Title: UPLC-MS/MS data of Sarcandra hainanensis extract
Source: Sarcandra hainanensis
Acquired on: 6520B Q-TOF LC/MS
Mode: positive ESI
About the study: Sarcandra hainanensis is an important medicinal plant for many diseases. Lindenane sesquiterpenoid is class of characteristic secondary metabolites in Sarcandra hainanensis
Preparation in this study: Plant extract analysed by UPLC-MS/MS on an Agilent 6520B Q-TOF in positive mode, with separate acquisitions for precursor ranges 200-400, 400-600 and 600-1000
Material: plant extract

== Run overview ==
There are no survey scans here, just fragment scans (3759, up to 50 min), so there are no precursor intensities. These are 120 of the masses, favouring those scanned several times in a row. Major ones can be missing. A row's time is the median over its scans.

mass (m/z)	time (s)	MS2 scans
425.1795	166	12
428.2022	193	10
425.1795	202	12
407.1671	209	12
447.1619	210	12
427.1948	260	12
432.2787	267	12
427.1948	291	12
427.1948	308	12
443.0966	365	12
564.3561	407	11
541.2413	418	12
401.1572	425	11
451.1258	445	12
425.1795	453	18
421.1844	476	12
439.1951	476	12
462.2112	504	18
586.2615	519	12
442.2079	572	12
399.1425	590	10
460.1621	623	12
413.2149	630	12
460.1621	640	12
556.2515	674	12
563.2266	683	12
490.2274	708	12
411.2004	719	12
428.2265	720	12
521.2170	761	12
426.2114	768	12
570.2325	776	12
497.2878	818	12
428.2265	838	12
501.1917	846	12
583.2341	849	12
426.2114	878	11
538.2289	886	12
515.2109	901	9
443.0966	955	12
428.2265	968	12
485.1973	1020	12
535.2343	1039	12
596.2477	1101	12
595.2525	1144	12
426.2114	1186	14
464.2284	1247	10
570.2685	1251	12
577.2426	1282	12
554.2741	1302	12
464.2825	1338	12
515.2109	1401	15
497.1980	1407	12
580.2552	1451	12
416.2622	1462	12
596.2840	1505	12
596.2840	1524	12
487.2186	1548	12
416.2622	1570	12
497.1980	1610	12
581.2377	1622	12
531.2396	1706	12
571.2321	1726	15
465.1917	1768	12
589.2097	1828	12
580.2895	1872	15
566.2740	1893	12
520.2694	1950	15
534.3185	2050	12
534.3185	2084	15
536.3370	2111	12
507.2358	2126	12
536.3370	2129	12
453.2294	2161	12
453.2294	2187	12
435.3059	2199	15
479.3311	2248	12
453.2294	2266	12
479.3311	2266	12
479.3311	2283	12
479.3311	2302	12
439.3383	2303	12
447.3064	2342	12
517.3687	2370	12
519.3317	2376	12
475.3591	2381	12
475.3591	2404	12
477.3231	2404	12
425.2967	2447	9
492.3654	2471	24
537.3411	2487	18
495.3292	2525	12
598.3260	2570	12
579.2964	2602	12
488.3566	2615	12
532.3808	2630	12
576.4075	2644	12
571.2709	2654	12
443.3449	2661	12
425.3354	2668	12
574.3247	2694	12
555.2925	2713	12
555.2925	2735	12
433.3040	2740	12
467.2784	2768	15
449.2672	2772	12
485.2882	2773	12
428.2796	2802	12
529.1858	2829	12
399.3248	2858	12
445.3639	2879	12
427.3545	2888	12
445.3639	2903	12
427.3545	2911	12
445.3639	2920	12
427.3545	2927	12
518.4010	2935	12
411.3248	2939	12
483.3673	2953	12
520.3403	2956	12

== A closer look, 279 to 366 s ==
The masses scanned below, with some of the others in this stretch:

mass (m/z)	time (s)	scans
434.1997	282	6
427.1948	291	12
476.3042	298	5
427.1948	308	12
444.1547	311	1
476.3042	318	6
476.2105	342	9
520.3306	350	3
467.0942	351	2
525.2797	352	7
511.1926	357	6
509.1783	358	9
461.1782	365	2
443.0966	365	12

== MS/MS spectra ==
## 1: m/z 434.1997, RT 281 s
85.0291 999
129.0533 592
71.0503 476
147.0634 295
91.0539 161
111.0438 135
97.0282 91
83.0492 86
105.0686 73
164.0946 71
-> C19H32NO10+; most likely C19H28O10 as [M+NH4]+. No structure assigned. Confidence 0.95. Class: Organooxygen compounds.
Possible structures for C19H28O10 [M+NH4]+ (probability):
  hydrangeifolin I, CC1OC(OCC2OC(OCc3ccccc3)C(O)C(O)C2O)C(O)C(O)C1O, p=0.15
  CC1OC(OC2C(OCc3ccccc3)OC(CO)C(O)C2O)C(O)C(O)C1O, p=0.12
  other, p=0.73
Peaks:
  147.0634 C6H11O4+
  129.0533 C6H9O3+
  111.0438 C6H7O2+
  105.0686 C8H9+
  97.0282 C5H5O2+
  91.0539 C7H7+
  85.0291 C4H5O2+
  83.0492 C5H7O+

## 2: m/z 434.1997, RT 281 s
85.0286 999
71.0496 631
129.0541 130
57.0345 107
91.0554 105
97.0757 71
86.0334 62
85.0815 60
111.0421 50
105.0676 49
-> C19H32NO10+; most likely C19H28O10 as [M+NH4]+. No structure assigned. Confidence 0.93.
Possible structures for C19H28O10 [M+NH4]+ (probability):
  Cc1ccc(OC2OC(COC3OC(C)C(O)C(O)C3O)C(O)C(O)C2O)cc1, p=0.37
  hydrangeifolin I, CC1OC(OCC2OC(OCc3ccccc3)C(O)C(O)C2O)C(O)C(O)C1O, p=0.09
  CC1OC(OCc2ccccc2)C(O)C(OC2OC(CO)C(O)C(O)C2O)C1O, p=0.04
  CC1OC(OC2C(OCc3ccccc3)OC(CO)C(O)C2O)C(O)C(O)C1O, p=0.04
  other, p=0.46
Peaks:
  129.0541 C6H9O3+
  85.0286 C4H5O2+
  71.0496 C4H7O+
  57.0345 C3H5O+

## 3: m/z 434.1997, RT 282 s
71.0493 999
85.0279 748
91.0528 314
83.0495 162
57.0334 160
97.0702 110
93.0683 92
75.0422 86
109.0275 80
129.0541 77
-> C19H32NO10+; most likely C19H28O10 as [M+NH4]+. No structure assigned. Confidence 0.99.
Possible structures for C19H28O10 [M+NH4]+ (probability):
  Cc1ccc(OC2OC(COC3OC(C)C(O)C(O)C3O)C(O)C(O)C2O)cc1, p=0.08
  CC1OC(OC2C(OCc3ccccc3)OC(CO)C(O)C2O)C(O)C(O)C1O, p=0.04
  other, p=0.88
Peaks:
  129.0541 C6H9O3+
  109.0275 C6H5O2+
  93.0683 C7H9+
  91.0528 C7H7+
  85.0279 C4H5O2+
  83.0495 C5H7O+
  71.0493 C4H7O+
  57.0334 C3H5O+

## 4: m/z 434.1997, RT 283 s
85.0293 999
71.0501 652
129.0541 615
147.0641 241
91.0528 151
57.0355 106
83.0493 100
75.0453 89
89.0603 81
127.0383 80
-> Tentatively hydrangeifolin I, CC1OC(OCC2OC(OCc3ccccc3)C(O)C(O)C2O)C(O)C(O)C1O or a related isomer (C19H28O10, [M+NH4]+). This scan alone may not settle the call. Confidence 0.54.
Peaks:
  147.0641 C6H11O4+
  129.0541 C6H9O3+
  127.0383 C6H7O3+
  91.0528 C7H7+
  89.0603 C4H9O2+
  85.0293 C4H5O2+
  83.0493 C5H7O+

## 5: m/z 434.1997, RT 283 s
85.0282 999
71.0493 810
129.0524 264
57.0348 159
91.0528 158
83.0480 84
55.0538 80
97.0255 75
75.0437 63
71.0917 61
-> Tentatively hydrangeifolin I, CC1OC(OCC2OC(OCc3ccccc3)C(O)C(O)C2O)C(O)C(O)C1O or a related isomer (C19H28O10, [M+NH4]+). Confidence 0.56.
Peaks:
  91.0528 C7H7+
  85.0282 C4H5O2+
  83.0480 C5H7O+
  75.0437 C3H7O2+
  71.0493 C4H7O+
  55.0538 C4H7+

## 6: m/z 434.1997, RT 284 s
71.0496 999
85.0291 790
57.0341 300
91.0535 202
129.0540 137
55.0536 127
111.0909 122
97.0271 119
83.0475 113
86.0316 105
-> Tentatively hydrangeifolin I, CC1OC(OCC2OC(OCc3ccccc3)C(O)C(O)C2O)C(O)C(O)C1O or a related isomer (C19H28O10, [M+NH4]+). Confidence 0.55.
Peaks:
  129.0540 C6H9O3+
  97.0271 C5H5O2+
  91.0535 C7H7+
  85.0291 C4H5O2+
  83.0475 C5H7O+
  71.0496 C4H7O+
  57.0341 C3H5O+
  55.0536 C4H7+

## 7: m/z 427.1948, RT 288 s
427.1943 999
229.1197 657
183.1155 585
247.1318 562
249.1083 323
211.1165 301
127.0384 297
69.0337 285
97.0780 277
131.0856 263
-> C21H31O9+; most likely C21H30O9 as [M+H]+. No structure assigned.

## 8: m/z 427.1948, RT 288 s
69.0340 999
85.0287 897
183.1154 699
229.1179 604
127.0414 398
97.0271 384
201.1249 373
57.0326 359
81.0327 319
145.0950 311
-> C21H31O9+; most likely C21H30O9 as [M+H]+. No structure assigned. Confidence 0.91.
Peaks:
  201.1249 C14H17O+
  183.1154 C14H15+
  97.0271 C5H5O2+
  85.0287 C4H5O2+
  81.0327 C5H5O+
  69.0340 C4H5O+
  57.0326 C3H5O+

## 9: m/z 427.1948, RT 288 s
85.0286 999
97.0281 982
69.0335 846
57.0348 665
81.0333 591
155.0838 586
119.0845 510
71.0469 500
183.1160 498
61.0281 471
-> C21H31O9+; most likely C21H30O9 as [M+H]+. No structure assigned. Confidence 0.91.
Peaks:
  183.1160 C14H15+
  155.0838 C12H11+
  119.0845 C9H11+
  97.0281 C5H5O2+
  85.0286 C4H5O2+
  81.0333 C5H5O+
  69.0335 C4H5O+
  61.0281 C2H5O2+

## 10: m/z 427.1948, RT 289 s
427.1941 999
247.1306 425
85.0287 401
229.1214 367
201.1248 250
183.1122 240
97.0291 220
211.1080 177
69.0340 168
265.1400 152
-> C21H31O9+; most likely C21H30O9 as [M+H]+. No structure assigned. This scan alone may not settle the call. Confidence 0.89.
Peaks:
  427.1941 C21H31O9+ (precursor)
  247.1306 C15H19O3+
  229.1214 C15H17O2+
  201.1248 C14H17O+
  97.0291 C5H5O2+
  85.0287 C4H5O2+
  69.0340 C4H5O+

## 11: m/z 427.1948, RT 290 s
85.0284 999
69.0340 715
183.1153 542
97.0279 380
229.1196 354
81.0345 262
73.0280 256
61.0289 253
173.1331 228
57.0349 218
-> C21H31O9+; most likely C21H30O9 as [M+H]+. No structure assigned. Confidence 0.94.
Peaks:
  229.1196 C15H17O2+
  183.1153 C14H15+
  97.0279 C5H5O2+
  85.0284 C4H5O2+
  73.0280 C3H5O2+
  69.0340 C4H5O+
  61.0289 C2H5O2+

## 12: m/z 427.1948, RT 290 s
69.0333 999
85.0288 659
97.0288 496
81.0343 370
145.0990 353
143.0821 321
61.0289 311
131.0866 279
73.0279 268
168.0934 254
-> C21H31O9+; most likely C21H30O9 as [M+H]+. No structure assigned. Confidence 0.92.
Peaks:
  168.0934 C13H12+•
  97.0288 C5H5O2+
  85.0288 C4H5O2+
  81.0343 C5H5O+
  73.0279 C3H5O2+
  69.0333 C4H5O+
  61.0289 C2H5O2+

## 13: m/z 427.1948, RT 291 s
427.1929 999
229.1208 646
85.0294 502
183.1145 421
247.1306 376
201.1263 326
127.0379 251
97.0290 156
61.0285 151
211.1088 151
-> C21H31O9+; most likely C21H30O9 as [M+H]+. No structure assigned. Confidence 0.95.
Peaks:
  427.1929 C21H31O9+ (precursor)
  247.1306 C15H19O3+
  229.1208 C15H17O2+
  201.1263 C14H17O+
  183.1145 C14H15+
  127.0379 C6H7O3+
  97.0290 C5H5O2+
  61.0285 C2H5O2+

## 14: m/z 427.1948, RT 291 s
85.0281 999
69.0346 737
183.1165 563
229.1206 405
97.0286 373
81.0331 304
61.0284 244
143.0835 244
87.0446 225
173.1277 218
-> C21H31O9+; most likely C21H30O9 as [M+H]+. No structure assigned. Confidence 0.93.
Peaks:
  229.1206 C15H17O2+
  183.1165 C14H15+
  97.0286 C5H5O2+
  87.0446 C4H7O2+
  85.0281 C4H5O2+
  81.0331 C5H5O+
  61.0284 C2H5O2+

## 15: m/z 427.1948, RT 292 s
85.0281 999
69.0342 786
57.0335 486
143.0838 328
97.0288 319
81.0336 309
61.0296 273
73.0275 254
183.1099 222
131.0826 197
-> C21H31O9+; most likely C21H30O9 as [M+H]+. No structure assigned. Confidence 0.93.
Peaks:
  143.0838 C11H11+
  97.0288 C5H5O2+
  85.0281 C4H5O2+
  81.0336 C5H5O+
  73.0275 C3H5O2+
  69.0342 C4H5O+
  57.0335 C3H5O+

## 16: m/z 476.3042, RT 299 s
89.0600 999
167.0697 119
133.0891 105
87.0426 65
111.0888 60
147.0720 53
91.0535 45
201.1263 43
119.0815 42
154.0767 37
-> [M+NH4]+ of C20H42O11, probably decaethylene glycol, OCCOCCOCCOCCOCCOCCOCCOCCOCCOCCO. Confidence 0.85.
Possible structures for C20H42O11 [M+NH4]+ (probability):
  decaethylene glycol, OCCOCCOCCOCCOCCOCCOCCOCCOCCOCCO, p=0.85
  other, p=0.15
Peaks:
  201.1263 C14H17O+
  167.0697 C9H11O3+
  91.0535 C7H7+
  89.0600 C4H9O2+
  87.0426 C4H7O2+

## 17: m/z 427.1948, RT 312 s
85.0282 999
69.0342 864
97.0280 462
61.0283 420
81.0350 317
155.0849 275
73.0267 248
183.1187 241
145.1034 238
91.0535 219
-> C21H31O9+; most likely C21H30O9 as [M+H]+. No structure assigned. Confidence 0.92. Class: Prenol lipids. This scan alone may not settle the call.
Peaks:
  155.0849 C12H11+
  97.0280 C5H5O2+
  91.0535 C7H7+
  85.0282 C4H5O2+
  69.0342 C4H5O+
  61.0283 C2H5O2+

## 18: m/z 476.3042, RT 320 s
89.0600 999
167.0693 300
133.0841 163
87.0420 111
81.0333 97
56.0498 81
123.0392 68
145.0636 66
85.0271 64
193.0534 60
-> [M+NH4]+ of C20H42O11, probably decaethylene glycol, OCCOCCOCCOCCOCCOCCOCCOCCOCCOCCO. Confidence 0.85.
Possible structures for C20H42O11 [M+NH4]+ (probability):
  decaethylene glycol, OCCOCCOCCOCCOCCOCCOCCOCCOCCOCCO, p=0.85
  other, p=0.15
Peaks:
  167.0693 C9H11O3+
  145.0636 C10H9O+
  133.0841 C6H13O3+
  89.0600 C4H9O2+
  85.0271 C4H5O2+
  81.0333 C5H5O+

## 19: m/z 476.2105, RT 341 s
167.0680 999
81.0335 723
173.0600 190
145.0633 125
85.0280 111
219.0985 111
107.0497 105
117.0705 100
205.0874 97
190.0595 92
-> Ion formula probably C21H34NO11+. Confidence 0.54.
Peaks:
  173.0600 C11H9O2+
  145.0633 C10H9O+
  117.0705 C9H9+
  107.0497 C7H7O+
  85.0280 C4H5O2+
  81.0335 C5H5O+

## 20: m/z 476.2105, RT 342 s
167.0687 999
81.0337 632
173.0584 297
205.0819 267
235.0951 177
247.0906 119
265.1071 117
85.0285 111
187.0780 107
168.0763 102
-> C21H34NO11+; most likely C21H30O11 as [M+NH4]+. No structure assigned. This scan alone may not settle the call. Confidence 0.92.
Peaks:
  265.1071 C14H17O5+
  235.0951 C13H15O4+
  173.0584 C11H9O2+
  168.0763 C9H12O3+•
  167.0687 C9H11O3+
  85.0285 C4H5O2+
  81.0337 C5H5O+

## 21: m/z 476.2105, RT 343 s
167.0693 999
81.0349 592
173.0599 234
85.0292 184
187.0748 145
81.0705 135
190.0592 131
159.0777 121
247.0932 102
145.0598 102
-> C21H34NO11+; most likely C21H30O11 as [M+NH4]+. No structure assigned. This scan alone may not settle the call. Confidence 0.92.
Peaks:
  187.0748 C12H11O2+
  173.0599 C11H9O2+
  167.0693 C9H11O3+
  85.0292 C4H5O2+
  81.0705 C6H9+

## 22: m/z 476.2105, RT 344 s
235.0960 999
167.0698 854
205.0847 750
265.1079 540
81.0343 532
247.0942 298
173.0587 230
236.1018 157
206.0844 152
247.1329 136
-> C21H34NO11+; most likely C21H30O11 as [M+NH4]+. No structure assigned. Confidence 0.96.
Peaks:
  247.1329 C15H19O3+
  247.0942 C14H15O4+
  235.0960 C13H15O4+
  205.0847 C12H13O3+
  173.0587 C11H9O2+
  167.0698 C9H11O3+
  81.0343 C5H5O+

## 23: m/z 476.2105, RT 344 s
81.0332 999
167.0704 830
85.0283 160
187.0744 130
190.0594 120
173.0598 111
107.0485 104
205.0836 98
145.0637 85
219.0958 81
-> Ion formula probably C21H34NO11+. Confidence 0.54.
Peaks:
  205.0836 C12H13O3+
  187.0744 C12H11O2+
  173.0598 C11H9O2+
  167.0704 C9H11O3+
  145.0637 C10H9O+
  107.0485 C7H7O+
  85.0283 C4H5O2+
  81.0332 C5H5O+

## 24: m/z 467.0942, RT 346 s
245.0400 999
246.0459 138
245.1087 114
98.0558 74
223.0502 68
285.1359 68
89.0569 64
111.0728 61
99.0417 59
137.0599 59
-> No annotation.

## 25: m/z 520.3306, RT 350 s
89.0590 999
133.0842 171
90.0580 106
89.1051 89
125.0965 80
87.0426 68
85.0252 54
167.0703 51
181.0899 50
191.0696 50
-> [M+NH4]+ of C22H46O12, probably undecaethylene glycol, OCCOCCOCCOCCOCCOCCOCCOCCOCCOCCOCCO. Confidence 0.85. Class: Organooxygen compounds.
Possible structures for C22H46O12 [M+NH4]+ (probability):
  undecaethylene glycol, OCCOCCOCCOCCOCCOCCOCCOCCOCCOCCOCCO, p=0.85
  other, p=0.15
Peaks:
  191.0696 C11H11O3+
  167.0703 C9H11O3+
  133.0842 C6H13O3+
  125.0965 C8H13O+
  89.0590 C4H9O2+
  87.0426 C4H7O2+

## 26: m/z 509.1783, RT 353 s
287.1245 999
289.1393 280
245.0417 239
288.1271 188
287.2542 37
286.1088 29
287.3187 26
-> Formula candidates: C20H33N2O11S+, score 0.16.

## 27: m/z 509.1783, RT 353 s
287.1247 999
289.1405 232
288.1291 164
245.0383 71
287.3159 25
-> Formula candidates: C20H33N2O11S+, score 0.17.

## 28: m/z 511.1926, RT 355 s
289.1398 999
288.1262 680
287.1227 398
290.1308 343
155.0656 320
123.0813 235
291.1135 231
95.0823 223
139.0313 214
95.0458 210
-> Unassigned.

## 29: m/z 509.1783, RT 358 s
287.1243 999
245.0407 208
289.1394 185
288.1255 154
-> Formula candidates: C20H33N2O11S+, score 0.14.

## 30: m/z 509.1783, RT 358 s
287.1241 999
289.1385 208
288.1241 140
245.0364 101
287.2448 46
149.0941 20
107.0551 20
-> Formula candidates: C20H33N2O11S+, score 0.11.

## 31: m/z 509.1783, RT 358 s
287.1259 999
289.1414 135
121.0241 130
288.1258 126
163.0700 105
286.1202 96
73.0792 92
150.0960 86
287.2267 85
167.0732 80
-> No confident match or formula.

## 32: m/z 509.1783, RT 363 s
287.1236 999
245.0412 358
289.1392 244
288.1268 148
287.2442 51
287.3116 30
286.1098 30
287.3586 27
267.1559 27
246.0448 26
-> Formula candidates: C20H33N2O11S+, score 0.09.

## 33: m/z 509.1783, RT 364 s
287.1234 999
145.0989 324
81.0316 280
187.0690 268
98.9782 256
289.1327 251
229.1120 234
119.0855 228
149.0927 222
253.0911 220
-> By mass alone: 119.0855 C9H11+.

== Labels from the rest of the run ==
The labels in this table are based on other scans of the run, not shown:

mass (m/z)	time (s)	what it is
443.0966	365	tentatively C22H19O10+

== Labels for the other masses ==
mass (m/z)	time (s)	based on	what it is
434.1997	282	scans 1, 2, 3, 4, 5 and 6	tentatively hydrangeifolin I or an isomer, C19H28O10 [M+NH4]+
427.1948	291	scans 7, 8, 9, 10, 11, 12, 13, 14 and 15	probably C21H30O9 [M+H]+
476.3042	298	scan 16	likely decaethylene glycol, C20H42O11 [M+NH4]+, usually a lab contaminant
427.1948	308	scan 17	probably C21H30O9 [M+H]+
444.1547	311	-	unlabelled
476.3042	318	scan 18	likely decaethylene glycol, C20H42O11 [M+NH4]+, usually a lab contaminant
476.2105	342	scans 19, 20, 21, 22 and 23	probably C21H30O11 [M+NH4]+
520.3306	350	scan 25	likely undecaethylene glycol, C22H46O12 [M+NH4]+, usually a lab contaminant
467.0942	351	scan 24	unlabelled
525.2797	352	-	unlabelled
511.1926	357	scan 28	unlabelled
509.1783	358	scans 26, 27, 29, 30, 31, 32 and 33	unlabelled
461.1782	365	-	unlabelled